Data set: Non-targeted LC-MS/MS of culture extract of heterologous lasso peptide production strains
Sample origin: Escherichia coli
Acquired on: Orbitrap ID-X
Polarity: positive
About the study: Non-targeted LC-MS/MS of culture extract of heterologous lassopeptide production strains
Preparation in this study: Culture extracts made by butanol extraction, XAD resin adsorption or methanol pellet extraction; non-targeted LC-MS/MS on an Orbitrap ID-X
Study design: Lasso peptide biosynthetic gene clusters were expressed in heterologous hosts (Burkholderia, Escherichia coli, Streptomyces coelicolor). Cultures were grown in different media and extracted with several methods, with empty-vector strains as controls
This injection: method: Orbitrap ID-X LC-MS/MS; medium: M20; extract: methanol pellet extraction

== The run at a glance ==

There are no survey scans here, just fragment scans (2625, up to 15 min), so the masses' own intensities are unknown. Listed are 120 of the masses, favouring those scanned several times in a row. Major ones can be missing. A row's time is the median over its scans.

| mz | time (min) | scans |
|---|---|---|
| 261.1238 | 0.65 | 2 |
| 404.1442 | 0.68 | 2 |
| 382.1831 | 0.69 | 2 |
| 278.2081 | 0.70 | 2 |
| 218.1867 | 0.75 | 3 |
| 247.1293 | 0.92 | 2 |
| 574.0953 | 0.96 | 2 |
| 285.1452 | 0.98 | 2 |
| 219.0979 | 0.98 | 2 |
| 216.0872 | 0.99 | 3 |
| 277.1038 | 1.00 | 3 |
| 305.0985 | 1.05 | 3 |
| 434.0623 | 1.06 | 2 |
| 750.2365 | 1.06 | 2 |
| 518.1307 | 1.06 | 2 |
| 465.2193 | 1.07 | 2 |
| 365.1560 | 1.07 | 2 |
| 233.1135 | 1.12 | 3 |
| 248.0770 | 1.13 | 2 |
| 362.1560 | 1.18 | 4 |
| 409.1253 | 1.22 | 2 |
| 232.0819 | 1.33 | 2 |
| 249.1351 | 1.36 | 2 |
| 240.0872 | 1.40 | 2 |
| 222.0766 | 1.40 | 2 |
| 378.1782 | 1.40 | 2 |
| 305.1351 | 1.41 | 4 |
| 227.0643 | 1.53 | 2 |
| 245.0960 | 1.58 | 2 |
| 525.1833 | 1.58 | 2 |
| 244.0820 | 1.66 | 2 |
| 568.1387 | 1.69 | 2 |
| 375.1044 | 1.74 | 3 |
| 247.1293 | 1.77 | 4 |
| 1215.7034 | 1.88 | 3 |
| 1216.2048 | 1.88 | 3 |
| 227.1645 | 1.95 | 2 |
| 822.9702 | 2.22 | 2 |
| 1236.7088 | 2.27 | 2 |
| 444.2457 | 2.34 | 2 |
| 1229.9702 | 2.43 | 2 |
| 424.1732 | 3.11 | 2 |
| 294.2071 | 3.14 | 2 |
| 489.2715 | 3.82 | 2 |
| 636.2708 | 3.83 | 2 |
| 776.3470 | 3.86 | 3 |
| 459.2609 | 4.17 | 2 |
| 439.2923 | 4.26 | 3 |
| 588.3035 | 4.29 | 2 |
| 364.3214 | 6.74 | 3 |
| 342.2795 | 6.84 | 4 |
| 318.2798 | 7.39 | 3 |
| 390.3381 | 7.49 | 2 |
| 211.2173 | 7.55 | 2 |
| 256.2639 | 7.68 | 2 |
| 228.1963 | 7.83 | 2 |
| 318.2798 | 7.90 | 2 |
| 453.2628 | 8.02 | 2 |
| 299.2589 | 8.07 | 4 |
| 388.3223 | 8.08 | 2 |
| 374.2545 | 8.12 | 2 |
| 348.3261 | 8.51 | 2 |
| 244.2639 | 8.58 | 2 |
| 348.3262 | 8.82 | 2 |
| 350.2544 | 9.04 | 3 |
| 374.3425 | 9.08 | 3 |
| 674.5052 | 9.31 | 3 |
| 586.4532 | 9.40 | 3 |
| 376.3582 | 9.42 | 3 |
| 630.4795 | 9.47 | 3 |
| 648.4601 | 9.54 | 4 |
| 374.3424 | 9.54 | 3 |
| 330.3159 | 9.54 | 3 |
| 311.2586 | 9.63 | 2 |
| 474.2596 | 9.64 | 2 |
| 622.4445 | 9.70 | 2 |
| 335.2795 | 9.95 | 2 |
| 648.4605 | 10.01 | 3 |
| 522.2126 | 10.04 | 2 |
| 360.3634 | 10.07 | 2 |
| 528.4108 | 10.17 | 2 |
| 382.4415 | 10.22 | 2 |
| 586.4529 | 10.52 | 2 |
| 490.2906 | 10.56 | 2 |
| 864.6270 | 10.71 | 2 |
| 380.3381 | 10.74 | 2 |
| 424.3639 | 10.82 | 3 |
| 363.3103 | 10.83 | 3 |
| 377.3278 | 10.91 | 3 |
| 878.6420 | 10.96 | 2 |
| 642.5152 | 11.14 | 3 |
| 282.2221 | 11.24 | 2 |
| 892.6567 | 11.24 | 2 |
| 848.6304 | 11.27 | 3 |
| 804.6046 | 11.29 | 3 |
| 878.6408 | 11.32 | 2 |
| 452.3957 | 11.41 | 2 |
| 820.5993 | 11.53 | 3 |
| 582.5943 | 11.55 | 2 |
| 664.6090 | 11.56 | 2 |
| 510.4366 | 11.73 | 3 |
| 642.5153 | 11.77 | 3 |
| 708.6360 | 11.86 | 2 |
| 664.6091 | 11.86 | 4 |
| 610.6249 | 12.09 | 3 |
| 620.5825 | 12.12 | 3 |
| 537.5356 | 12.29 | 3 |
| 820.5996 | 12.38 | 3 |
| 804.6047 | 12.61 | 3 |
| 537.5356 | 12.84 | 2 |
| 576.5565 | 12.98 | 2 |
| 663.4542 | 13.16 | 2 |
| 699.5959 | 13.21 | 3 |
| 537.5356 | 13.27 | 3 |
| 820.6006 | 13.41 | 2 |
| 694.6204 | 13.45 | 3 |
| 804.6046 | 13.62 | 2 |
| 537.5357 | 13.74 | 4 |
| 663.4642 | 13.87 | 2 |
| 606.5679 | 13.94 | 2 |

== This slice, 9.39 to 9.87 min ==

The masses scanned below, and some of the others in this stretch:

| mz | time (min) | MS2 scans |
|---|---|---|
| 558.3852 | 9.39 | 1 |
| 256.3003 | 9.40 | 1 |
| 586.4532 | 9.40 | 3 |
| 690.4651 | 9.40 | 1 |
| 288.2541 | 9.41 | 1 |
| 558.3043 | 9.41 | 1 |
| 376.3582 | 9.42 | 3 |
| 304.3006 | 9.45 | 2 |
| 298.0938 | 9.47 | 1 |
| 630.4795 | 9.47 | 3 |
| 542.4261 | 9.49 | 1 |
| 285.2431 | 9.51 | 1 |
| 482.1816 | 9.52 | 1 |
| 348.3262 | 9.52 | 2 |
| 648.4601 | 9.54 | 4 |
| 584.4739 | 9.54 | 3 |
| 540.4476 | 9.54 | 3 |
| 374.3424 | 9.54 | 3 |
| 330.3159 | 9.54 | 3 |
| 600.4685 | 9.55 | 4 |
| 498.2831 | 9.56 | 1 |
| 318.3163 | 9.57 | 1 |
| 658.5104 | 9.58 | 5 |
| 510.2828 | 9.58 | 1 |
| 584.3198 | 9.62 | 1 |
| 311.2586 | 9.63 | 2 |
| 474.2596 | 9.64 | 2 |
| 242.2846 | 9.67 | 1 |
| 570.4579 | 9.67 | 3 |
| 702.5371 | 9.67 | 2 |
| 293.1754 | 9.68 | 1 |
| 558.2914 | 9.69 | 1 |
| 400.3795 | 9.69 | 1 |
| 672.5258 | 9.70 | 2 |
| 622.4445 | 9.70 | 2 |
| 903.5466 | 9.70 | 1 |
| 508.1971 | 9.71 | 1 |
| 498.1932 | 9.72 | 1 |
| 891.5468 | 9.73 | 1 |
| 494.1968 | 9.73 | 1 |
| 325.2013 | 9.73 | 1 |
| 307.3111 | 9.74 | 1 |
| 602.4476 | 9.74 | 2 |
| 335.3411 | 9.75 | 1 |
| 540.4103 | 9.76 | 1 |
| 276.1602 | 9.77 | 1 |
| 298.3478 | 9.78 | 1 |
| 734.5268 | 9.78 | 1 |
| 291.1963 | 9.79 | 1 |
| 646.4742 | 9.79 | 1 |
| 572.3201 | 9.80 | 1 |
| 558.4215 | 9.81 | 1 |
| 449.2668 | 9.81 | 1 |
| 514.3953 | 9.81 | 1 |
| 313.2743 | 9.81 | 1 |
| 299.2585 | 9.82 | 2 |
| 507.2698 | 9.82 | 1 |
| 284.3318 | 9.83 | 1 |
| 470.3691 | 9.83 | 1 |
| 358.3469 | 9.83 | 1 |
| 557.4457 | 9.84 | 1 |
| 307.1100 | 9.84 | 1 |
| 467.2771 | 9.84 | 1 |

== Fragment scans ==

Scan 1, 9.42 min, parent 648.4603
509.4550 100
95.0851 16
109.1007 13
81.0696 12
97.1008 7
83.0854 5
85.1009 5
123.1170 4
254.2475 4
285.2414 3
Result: Fragments: 509.4550 C32H61O4+, 95.0851 C7H11+. Ion formula probably C34H67NO8P+. Confidence 0.76.

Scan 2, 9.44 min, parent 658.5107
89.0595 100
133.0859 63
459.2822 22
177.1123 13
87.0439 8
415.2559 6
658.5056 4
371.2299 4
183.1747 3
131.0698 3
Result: Fragment formulas: 133.0859 C6H13O3+, 89.0595 C4H9O2+. C33H72NO11+; most likely C33H68O11 as [M+NH4]+. No structure assigned. Confidence 0.78.
Candidates for C33H68O11 [M+NH4]+, with the chance of each:
23% C13-Alcohol-10-ethoxylate, CCCCCCCCCCCCCOCCOCCOCCOCCOCCOCCOCCOCCOCCOCCO
20% CCCCCCCCCCCC(C)OCCOCCOCCOCCOCCOCCOCCOCCOCCOCCO
5% CC(C)CCCCCCCCCCOCCOCCOCCOCCOCCOCCOCCOCCOCCOCCO
52% not listed

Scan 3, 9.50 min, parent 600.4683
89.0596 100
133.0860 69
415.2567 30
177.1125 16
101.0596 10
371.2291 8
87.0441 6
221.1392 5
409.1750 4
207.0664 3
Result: [M+NH4]+ of C30H62O10; probably Polidocanol, CCCCCCCCCCCCOCCOCCOCCOCCOCCOCCOCCOCCOCCO or a near isomer. Confidence 0.85. Class: Organooxygen compounds.

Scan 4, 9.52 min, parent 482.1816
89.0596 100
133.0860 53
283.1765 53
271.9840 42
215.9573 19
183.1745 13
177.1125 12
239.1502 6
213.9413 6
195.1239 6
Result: Low-mass fragments fit 133.0860 C6H13O3+, 89.0596 C4H9O2+.

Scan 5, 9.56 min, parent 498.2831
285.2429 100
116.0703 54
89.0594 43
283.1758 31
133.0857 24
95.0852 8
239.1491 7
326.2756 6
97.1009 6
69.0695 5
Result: C27H41NNaO6+; most likely C27H41NO6 as [M+Na]+. No structure assigned. A better scan would help confirm this. Confidence 0.75.
Candidates for C27H41NO6 [M+Na]+, with the chance of each:
5% CC(=O)OC(C)C=CC(=O)NC1CC(C)C(CC=C(C)C=CC2CC3(CCO2)OC3C)OC1C
3% CC(=O)CC1CC2(CO2)CC(C=CC(C)=CCC2OC(C)C(NC(=O)C=CC(C)O)CC2C)O1
3% CC(=O)OC(C)C=CC(=O)NC1CCC(CC=C(C)C=CC2OC(C)(C)CC3(CO3)C2O)CC1
89% not listed

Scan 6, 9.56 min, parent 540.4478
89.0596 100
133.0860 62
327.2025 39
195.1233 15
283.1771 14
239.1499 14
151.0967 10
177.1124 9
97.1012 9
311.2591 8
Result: Peaks explained: 195.1233 C8H19O5+, 151.0967 C6H15O4+, 97.1012 C7H13+. Tentatively CCCCCCCCCCCCCCOCCOCCOCCOCCOCCOCCOCCO or a related isomer (C28H58O8, [M+NH4]+). Confidence 0.58. Class: Organooxygen compounds.

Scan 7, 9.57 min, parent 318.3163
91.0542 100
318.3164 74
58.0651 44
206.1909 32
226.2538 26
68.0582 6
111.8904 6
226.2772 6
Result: Assigned product ions: 91.0542 C7H7+, 58.0651 C3H8N+. [M]+ of C22H40N; probably Benzalkonium, CCCCCCCCCCCCC[N+](C)(C)Cc1ccccc1 or a near isomer. Confidence 0.78.

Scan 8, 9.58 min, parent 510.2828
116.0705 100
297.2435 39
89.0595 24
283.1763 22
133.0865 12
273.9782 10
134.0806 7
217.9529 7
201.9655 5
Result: Ion formula probably C28H41NNaO6+. Another ion of the same compound would help confirm this. Confidence 0.61.

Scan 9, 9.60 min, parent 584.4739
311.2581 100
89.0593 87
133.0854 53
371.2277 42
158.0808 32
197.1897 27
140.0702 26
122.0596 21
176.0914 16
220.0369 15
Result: Assigned product ions: 311.2581 C19H35O3+, 133.0854 C6H13O3+, 89.0593 C4H9O2+. Ion formula probably C30H66NO9+. Confidence 0.75.

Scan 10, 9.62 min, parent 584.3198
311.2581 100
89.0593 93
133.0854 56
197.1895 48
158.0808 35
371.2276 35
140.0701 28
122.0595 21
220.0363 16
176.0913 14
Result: C31H47NNaO8+; most likely C31H47NO8 as [M+Na]+. No structure assigned. A better scan would help confirm this. Confidence 0.86.

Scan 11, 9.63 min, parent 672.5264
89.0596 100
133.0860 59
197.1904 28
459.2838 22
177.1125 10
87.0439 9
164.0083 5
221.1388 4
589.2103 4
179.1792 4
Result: Peaks explained: 197.1904 C13H25O+, 133.0860 C6H13O3+, 89.0596 C4H9O2+. C34H74NO11+; most likely C34H70O11 as [M+NH4]+. No structure assigned. Confidence 0.90.
Candidates for C34H70O11 [M+NH4]+, with the chance of each:
28% CCCCCCCCCCCCCCOCCOCCOCCOCCOCCOCCOCCOCCOCCOCCO
5% CCCCCCCCCCCCC(C)OCCOCCOCCOCCOCCOCCOCCOCCOCCOCCO (in silico)
67% not listed

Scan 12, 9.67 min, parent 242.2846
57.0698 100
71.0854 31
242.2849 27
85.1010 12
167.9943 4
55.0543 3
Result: Assigned ions: 85.1010 C6H13+, 71.0854 C5H11+, 57.0698 C4H9+. The ion is C16H36N+. Confidence 1.00.

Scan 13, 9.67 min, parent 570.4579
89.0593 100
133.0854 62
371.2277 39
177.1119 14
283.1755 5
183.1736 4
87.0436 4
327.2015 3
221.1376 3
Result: Assigned ions: 371.2277 C16H35O9+, 177.1119 C8H17O4+, 133.0854 C6H13O3+, 89.0593 C4H9O2+. C29H64NO9+; most likely C29H60O9 as [M+NH4]+. No structure assigned. Confidence 0.96.
Candidates for C29H60O9 [M+NH4]+, with the chance of each:
26% CCCCCCCCCCCC(C)OCCOCCOCCOCCOCCOCCOCCOCCO
14% CCCCCCCCCCCCCOCCOCCOCCOCCOCCOCCOCCOCCO
4% CCCCCCCCCCC(CC)OCCOCCOCCOCCOCCOCCOCCOCCO (in silico)
3% CCCCCCC(CCCCCC)OCCOCCOCCOCCOCCOCCOCCOCCO (in silico)
53% not listed

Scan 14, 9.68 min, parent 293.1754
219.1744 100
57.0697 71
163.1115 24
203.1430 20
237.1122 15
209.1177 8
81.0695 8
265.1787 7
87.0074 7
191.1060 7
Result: C17H25O4+; most likely C17H24O4 as [M+H]+. No structure assigned. Confidence 0.98.
Candidates for C17H24O4 [M+H]+, with the chance of each:
48% 3-(3,5-ditert-butyl-4-hydroxyphenyl)-2-oxopropanoic acid, CC(C)(C)c1cc(CC(=O)C(=O)O)cc(C(C)(C)C)c1O
52% not listed

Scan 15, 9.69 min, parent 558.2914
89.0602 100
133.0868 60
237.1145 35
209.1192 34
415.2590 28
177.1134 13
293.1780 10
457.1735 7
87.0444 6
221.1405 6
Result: Ion formula probably C27H44NO11+. This spectrum alone may not be enough to confirm it. Confidence 0.62.

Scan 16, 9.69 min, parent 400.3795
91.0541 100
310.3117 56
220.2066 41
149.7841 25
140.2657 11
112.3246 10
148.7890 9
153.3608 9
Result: Fragments: 220.2066 C15H26N+, 91.0541 C7H7+. The ion is C24H50NO3+. Confidence 0.99.
Candidates for C24H46O3 [M+NH4]+, with the chance of each:
14% Lauric anhydride, CCCCCCCCCCCC(=O)OC(=O)CCCCCCCCCCC
86% not listed

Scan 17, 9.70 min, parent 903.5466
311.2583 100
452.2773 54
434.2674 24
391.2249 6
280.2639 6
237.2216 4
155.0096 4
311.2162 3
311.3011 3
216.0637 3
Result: Assigned product ions: 311.2583 C19H35O3+, 280.2639 C18H34NO+. Ion formula probably C42H85N2O14P2+. Confidence 0.82.

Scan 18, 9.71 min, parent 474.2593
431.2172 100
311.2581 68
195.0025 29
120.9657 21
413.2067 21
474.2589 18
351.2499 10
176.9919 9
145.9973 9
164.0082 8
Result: Assigned ions: 431.2172 C19H37NaO7P+, 413.2067 C19H35NaO6P+, 351.2499 C19H36NaO4+, 311.2581 C19H35O3+, 195.0025 C3H9NaO6P+, 176.9919 C3H7NaO5P+. Tentatively the lipid LPE 16:1 (C21H42NO7P, [M+Na]+). Confidence 0.51.

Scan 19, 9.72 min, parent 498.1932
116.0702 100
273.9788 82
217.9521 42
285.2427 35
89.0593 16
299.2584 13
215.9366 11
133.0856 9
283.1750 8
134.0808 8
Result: Reads as metal adduct ion. Confidence 0.52.

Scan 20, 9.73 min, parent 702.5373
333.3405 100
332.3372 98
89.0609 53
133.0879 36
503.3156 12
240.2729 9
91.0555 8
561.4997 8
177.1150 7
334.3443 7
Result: Ion formula probably C35H76NO12+. This spectrum alone may not be enough to confirm it.

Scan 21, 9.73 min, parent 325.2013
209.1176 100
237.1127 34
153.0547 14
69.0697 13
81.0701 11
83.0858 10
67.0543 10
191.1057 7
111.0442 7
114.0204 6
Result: Assigned product ions: 237.1127 C13H17O4+, 209.1176 C12H17O3+, 153.0547 C8H9O3+, 83.0858 C6H11+, 81.0701 C6H9+, 69.0697 C5H9+. C18H29O5+; most likely C18H28O5 as [M+H]+. No structure assigned. Confidence 0.79.

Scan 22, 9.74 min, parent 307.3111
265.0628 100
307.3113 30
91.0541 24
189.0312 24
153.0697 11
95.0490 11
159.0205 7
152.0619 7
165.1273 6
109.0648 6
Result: Ion formula probably C20H39N2+. Another ion of the same compound would help confirm this. Much of the strong signal is not assigned to this ion.

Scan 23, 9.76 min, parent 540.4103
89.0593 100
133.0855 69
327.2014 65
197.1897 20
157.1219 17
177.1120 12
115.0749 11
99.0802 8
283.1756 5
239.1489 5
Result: C27H58NO9+; most likely C27H54O9 as [M+NH4]+. No structure assigned. Confidence 0.94.
Candidates for C27H54O9 [M+NH4]+, with the chance of each:
27% CCCCCCCCCCCCCOCCOCCOCCOCCOCCOCCOCC(=O)O
3% CCCCCCCCCCCCCOC(=O)COCCOCCOCCOCCOCCOCCO (in silico)
70% not listed

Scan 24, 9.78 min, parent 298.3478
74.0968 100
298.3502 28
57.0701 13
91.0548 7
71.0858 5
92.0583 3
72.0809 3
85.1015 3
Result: Fragment formulas: 74.0968 C4H12N+, 71.0858 C5H11+, 57.0701 C4H9+. The ion is C20H44N+. Confidence 1.00.

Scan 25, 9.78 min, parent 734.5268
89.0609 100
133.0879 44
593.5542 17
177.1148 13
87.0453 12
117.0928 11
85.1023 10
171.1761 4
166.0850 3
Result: Ion formula probably C35H76NO14+. A better scan would help confirm this.

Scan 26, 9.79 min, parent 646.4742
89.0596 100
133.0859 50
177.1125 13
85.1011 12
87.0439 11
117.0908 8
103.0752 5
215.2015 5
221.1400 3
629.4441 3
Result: Assigned product ions: 177.1125 C8H17O4+, 133.0859 C6H13O3+, 117.0908 C6H13O2+, 89.0596 C4H9O2+, 87.0439 C4H7O2+, 85.1011 C6H13+. Level 3: related to the [M+NH4]+ ion of Polidocanol, CCCCCCCCCCCCOCCOCCOCCOCCOCCOCCOCCOCCOCCO, with +CH2O2 (+46.0055 Da). Formula C31H64O12, [M+NH4]+. The scaffold is a hypothesis.

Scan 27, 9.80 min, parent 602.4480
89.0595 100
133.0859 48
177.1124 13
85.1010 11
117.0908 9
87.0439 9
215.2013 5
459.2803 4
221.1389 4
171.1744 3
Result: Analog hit: Polidocanol | CCCCCCCCCCCCOCCOCCOCCOCCOCCOCCOCCOCCOCCO | [M+NH4]+ | delta +1.9793 | +O -CH2. Formula C29H60O11, [M+NH4]+. The scaffold is a hypothesis.

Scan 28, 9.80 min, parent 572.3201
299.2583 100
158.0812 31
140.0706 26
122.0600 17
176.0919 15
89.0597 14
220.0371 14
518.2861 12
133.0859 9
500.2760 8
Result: Losses from the precursor: 3 H2O to 518.2861. Low-mass fragments fit 158.0812 C7H12NO3+, 140.0706 C7H10NO2+, 133.0859 C6H13O3+, 122.0600 C7H8NO+, 89.0597 C4H9O2+. Tentative formulas, best first: C25H51NO11P+ 0.41; C30H47NNaO8+ 0.12; C32H46NO8+ 0.09.

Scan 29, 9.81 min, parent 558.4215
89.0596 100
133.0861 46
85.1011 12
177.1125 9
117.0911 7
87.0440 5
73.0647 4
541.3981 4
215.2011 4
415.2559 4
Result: Fragment formulas: 177.1125 C8H17O4+, 133.0861 C6H13O3+, 89.0596 C4H9O2+, 85.1011 C6H13+. Tentatively CCCCCCCCCOCCOCCOCCOCCOCCOCCOCCOCCOCCO (C27H56O10, [M+NH4]+). Confidence 0.70. Class: Organooxygen compounds.
Candidates for C27H56O10 [M+NH4]+, with the chance of each:
70% CCCCCCCCCOCCOCCOCCOCCOCCOCCOCCOCCOCCO
30% not listed

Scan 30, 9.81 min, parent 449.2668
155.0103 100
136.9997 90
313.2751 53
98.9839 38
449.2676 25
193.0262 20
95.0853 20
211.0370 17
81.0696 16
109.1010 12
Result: Ion formula probably C22H42O7P+. Another ion of the same compound would help confirm this. Confidence 0.50.

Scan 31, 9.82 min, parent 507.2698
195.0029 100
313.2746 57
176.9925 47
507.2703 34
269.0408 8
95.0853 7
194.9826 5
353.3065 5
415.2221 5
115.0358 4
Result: [M+Na]+ of LPG 16:0, C22H45O9P. Confidence 0.91.

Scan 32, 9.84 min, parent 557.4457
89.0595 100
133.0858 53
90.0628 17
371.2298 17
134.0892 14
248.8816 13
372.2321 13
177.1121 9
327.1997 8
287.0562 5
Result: Tentatively Octaethylene glycol monododecyl ether, CCCCCCCCCCCCOCCOCCOCCOCCOCCOCCOCCOCCO or a related isomer (C28H58O9, [M+NH4]+). The selected precursor is its M+1 isotope peak. Confidence 0.70.

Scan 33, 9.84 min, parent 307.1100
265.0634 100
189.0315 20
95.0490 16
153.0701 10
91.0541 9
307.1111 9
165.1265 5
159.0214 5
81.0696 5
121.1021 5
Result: Losses from the precursor: C3H6 to 265.0634. Low-mass fragments fit 95.0490 C6H7O+, 91.0541 C7H7+.

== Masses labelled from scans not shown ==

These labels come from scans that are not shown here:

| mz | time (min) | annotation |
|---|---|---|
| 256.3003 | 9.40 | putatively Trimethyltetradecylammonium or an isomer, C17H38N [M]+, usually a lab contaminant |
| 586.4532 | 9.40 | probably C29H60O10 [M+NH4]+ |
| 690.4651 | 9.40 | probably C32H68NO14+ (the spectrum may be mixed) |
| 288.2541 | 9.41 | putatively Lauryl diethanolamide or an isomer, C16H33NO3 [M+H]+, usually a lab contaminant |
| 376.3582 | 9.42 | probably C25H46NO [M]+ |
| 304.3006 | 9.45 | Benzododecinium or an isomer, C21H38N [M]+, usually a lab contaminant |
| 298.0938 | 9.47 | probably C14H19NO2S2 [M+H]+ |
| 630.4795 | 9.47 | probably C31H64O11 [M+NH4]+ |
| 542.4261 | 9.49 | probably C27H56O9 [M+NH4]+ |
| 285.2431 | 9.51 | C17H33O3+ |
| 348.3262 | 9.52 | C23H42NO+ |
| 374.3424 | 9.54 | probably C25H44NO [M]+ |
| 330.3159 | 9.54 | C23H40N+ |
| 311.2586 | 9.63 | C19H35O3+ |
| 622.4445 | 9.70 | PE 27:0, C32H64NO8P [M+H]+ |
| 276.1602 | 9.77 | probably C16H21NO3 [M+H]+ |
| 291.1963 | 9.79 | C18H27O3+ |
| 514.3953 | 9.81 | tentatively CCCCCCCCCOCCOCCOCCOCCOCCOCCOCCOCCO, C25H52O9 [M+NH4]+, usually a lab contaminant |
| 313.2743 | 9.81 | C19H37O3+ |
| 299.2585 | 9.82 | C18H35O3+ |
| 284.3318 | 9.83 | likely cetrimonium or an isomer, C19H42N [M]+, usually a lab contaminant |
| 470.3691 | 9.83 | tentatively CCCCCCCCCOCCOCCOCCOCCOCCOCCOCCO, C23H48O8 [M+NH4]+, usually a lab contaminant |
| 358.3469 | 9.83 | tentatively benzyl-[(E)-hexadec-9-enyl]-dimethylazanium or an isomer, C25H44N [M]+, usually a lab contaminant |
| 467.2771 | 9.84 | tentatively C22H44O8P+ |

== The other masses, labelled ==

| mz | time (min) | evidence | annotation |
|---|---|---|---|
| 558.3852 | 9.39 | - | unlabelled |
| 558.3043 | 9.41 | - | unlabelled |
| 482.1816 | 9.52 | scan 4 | unlabelled |
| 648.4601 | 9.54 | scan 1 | tentatively C34H67NO8P+ |
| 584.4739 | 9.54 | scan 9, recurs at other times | tentatively C30H66NO9+ (perhaps background, or a peak's tail) |
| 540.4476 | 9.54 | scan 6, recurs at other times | tentatively CCCCCCCCCCCCCCOCCOCCOCCOCCOCCOCCOCCO or an isomer, C28H58O8 [M+NH4]+, usually a lab contaminant (perhaps background, or a peak's tail) |
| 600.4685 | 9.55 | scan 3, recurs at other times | likely Polidocanol or an isomer, C30H62O10 [M+NH4]+, usually a lab contaminant (perhaps background, or a peak's tail) |
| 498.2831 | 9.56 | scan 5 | probably C27H41NO6 [M+Na]+ |
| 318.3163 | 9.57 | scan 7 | likely Benzalkonium or an isomer, C22H40N [M]+, usually a lab contaminant |
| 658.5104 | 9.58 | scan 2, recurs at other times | probably C33H68O11 [M+NH4]+ (perhaps background, or a peak's tail) |
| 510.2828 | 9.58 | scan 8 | tentatively C28H41NNaO6+ |
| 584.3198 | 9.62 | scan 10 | probably C31H47NO8 [M+Na]+ |
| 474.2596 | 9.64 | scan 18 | tentatively LPE 16:1, C21H42NO7P [M+Na]+ |
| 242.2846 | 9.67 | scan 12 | C16H36N+ |
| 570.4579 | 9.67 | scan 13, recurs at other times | probably C29H60O9 [M+NH4]+ (perhaps background, or a peak's tail) |
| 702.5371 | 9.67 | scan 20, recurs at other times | tentatively C35H76NO12+ (perhaps background, or a peak's tail) |
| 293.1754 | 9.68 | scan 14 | probably C17H24O4 [M+H]+ |
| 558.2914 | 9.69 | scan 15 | tentatively C27H44NO11+ |
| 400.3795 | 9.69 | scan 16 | C24H50NO3+ |
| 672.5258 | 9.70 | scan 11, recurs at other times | probably C34H70O11 [M+NH4]+ (perhaps background, or a peak's tail) |
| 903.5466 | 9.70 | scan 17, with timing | probably [2M+H]+ of the molecule that gives 474.2596 (tentatively LPE 16:1) |
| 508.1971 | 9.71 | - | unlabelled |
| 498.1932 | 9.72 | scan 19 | probably a metal adduct ion |
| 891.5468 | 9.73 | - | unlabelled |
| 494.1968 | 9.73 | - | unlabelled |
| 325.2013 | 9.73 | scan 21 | probably C18H28O5 [M+H]+ |
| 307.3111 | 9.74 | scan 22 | tentatively C20H39N2+ (the spectrum may be mixed) |
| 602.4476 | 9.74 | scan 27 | probably C29H60O11 [M+NH4]+, in a PEG-type series, so probably a contaminant |
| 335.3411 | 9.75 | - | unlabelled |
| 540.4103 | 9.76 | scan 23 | probably C27H54O9 [M+NH4]+ |
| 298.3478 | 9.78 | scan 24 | C20H44N+ |
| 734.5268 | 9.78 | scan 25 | tentatively C35H76NO14+ |
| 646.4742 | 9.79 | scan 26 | probably C31H64O12 [M+NH4]+, in a PEG-type series, so probably a contaminant |
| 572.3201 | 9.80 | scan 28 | unlabelled |
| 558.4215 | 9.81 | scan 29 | tentatively CCCCCCCCCOCCOCCOCCOCCOCCOCCOCCOCCOCCO, C27H56O10 [M+NH4]+, usually a lab contaminant |
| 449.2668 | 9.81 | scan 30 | tentatively C22H42O7P+ |
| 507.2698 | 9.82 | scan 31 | LPG 16:0, C22H45O9P [M+Na]+ |
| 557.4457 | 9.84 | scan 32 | perhaps an isotope peak of C28H62NO9+ |
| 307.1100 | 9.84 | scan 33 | unlabelled |

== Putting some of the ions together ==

- At 9.64 min, 2 masses probably come from one molecule, tentatively LPE 16:1 (C21H42NO7P): 474.2596 [M+Na]+ and 903.5466 [2M+H]+.